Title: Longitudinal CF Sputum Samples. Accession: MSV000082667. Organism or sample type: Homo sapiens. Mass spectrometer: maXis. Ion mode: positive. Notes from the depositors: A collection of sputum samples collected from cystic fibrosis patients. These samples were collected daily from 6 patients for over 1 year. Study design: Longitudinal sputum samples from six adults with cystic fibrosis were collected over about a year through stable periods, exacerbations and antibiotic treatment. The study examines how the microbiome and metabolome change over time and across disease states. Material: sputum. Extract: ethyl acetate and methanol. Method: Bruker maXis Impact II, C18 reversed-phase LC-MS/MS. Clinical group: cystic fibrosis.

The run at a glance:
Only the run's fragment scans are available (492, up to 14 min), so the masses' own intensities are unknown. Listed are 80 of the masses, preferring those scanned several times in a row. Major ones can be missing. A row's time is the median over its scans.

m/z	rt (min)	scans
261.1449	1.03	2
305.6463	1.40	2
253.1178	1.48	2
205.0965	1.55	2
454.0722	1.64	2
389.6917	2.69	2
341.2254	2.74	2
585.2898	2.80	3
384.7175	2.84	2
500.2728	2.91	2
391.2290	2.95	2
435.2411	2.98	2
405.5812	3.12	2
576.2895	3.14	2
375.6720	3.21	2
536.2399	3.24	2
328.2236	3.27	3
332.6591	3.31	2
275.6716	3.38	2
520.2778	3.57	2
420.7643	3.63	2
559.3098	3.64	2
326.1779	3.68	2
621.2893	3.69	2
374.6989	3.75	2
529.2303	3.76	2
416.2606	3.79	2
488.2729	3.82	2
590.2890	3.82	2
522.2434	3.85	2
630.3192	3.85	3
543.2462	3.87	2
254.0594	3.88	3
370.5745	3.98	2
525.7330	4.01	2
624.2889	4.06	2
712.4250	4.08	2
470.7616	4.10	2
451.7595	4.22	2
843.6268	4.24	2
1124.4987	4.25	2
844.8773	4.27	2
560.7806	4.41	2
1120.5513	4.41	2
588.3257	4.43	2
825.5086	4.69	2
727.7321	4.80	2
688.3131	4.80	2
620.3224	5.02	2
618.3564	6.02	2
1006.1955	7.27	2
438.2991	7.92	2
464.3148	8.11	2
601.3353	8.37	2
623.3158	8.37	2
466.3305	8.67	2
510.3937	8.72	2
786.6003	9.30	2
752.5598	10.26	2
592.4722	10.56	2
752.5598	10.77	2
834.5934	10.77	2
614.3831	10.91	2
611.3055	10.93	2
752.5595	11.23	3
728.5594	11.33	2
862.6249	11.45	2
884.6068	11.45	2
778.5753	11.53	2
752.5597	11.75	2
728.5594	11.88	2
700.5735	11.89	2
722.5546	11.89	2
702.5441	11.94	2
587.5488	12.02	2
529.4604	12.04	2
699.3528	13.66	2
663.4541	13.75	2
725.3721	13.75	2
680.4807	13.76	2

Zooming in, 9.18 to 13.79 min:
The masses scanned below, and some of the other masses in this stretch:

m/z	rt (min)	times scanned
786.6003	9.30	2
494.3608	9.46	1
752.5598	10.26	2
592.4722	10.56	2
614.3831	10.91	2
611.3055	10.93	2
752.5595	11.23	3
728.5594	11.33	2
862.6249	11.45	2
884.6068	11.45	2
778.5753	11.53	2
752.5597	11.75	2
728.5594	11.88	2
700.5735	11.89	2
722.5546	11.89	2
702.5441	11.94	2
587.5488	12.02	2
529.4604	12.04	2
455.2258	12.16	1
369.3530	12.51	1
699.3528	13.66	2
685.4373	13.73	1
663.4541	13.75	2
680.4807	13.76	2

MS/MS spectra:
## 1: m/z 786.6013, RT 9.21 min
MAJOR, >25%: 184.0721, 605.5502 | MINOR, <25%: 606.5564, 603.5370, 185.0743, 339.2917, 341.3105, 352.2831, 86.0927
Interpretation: Lipid: PC 36:2 (C44H84NO8P, [M+H]+).
Peak assignments: 605.5502: C39H73O4+; 352.2831: C21H38NO3+; 184.0721: C5H15NO4P+

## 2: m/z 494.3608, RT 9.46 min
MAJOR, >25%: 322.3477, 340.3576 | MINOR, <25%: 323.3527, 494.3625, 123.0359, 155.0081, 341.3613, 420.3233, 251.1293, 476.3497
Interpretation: LPE O-20:1, C25H52NO6P, [M+H]+ (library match). Belongs to ether lysophosphatidylethanolamine.
Peak assignments: 494.3625: C25H53NO6P+ precursor; 476.3497: C25H51NO5P+ loss of H2O; 420.3233: C22H47NO4P+ loss of C3H6O2; 340.3576: C22H46NO+; 322.3477: C22H44N+

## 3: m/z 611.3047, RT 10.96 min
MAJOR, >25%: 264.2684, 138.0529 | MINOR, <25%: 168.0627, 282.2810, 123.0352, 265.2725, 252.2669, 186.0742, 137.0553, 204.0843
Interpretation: Ion formula probably C27H43N6O10+. This spectrum alone may not be enough to confirm it. (p = 0.63).
Peak assignments: 264.2684: C18H34N+; 137.0553: C3H9N2O4+

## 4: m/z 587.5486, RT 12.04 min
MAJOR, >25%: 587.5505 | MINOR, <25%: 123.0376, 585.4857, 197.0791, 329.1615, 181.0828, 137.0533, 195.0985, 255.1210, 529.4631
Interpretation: Ion formula probably C36H72N2NaO2+. Another ion of the same compound would help confirm this.

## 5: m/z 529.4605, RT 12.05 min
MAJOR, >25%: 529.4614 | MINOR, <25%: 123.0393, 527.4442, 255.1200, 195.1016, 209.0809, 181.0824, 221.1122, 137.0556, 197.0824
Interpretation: Ion formula C33H62NaO3+; adduct and structure open. Another ion of the same compound would help confirm this.

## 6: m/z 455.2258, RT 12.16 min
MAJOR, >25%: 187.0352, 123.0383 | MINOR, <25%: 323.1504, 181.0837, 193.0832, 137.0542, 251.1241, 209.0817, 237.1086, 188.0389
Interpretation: Ion formula probably C21H36NaO9+. This scan alone may not settle the call.

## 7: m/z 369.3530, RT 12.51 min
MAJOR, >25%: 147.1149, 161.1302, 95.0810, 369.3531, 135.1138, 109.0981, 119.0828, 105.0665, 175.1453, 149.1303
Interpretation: Ion formula C27H45+; adduct and structure open. This scan alone may not settle the call. Some main peaks are unassigned, so the spectrum may be mixed.

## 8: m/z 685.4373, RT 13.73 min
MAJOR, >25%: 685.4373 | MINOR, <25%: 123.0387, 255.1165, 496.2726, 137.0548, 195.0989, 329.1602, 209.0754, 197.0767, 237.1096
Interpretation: Ion formula C42H63NaO4P+; adduct and structure open. Another ion of the same compound would help confirm this.

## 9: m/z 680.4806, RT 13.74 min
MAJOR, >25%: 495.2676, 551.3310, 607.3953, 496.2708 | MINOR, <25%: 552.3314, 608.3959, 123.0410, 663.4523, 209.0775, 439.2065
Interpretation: Ion formula probably C42H67NO4P+. This scan alone may not settle the call.

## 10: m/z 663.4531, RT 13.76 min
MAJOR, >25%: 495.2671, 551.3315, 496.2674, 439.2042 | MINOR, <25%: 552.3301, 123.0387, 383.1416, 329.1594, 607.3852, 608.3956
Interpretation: [M+H]+ of C42H63O4P; a weak lead is Tris(2,4-di-tert-butylphenyl)phosphate, CC(C)(C)c1ccc(OP(=O)(Oc2ccc(C(C)(C)C)cc2C(C)(C)C)Oc2ccc(C(C)(C)C)cc2C(C)(C)C)c(C(C)(C)C)c1 or something close to it.

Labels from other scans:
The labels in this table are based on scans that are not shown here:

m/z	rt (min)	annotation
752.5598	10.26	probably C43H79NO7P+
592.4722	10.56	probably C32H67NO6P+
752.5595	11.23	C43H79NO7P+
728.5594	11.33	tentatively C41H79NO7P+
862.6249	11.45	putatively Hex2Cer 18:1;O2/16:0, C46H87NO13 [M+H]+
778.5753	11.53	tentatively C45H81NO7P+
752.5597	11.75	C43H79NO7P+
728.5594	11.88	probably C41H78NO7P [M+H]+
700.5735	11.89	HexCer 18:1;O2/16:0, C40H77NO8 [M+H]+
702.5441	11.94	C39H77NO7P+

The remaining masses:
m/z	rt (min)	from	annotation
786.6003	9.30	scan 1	PC 36:2, C44H84NO8P [M+H]+
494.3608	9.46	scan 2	putatively LPE O-20:1, C25H52NO6P [M+H]+
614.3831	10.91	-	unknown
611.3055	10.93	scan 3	tentatively C27H43N6O10+
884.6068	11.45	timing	probably [M+Na]+ of the molecule that gives 862.6249 (putatively Hex2Cer 18:1;O2/16:0)
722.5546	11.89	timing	probably [M+Na]+ of the molecule that gives 700.5735 (HexCer 18:1;O2/16:0)
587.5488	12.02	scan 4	tentatively C36H72N2NaO2+
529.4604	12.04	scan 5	probably C33H62NaO3+
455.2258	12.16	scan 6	tentatively C21H36NaO9+
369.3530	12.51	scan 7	probably C27H45+ (the spectrum may be mixed)
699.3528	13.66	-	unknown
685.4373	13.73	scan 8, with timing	probably [M+Na]+ of the molecule that gives 663.4541 (tentatively Tris(2,4-di-tert-butylphenyl)phosphate or an isomer), usually a lab contaminant
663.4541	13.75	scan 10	tentatively Tris(2,4-di-tert-butylphenyl)phosphate or an isomer, C42H63O4P [M+H]+, usually a lab contaminant
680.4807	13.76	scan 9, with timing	probably [M+NH4]+ of the molecule that gives 663.4541 (tentatively Tris(2,4-di-tert-butylphenyl)phosphate or an isomer), usually a lab contaminant

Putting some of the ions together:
- At 11.45 min, 2 masses probably come from one molecule, putatively Hex2Cer 18:1;O2/16:0 (C46H87NO13): 862.6249 [M+H]+ and 884.6068 [M+Na]+.
- At 11.89 min, 2 masses probably come from one molecule, HexCer 18:1;O2/16:0 (C40H77NO8): 700.5735 [M+H]+ and 722.5546 [M+Na]+.
- At 13.75 min, 3 masses probably come from one molecule, tentatively Tris(2,4-di-tert-butylphenyl)phosphate or an isomer (C42H63O4P), usually a lab contaminant: 663.4541 [M+H]+, 685.4373 [M+Na]+ and 680.4807 [M+NH4]+.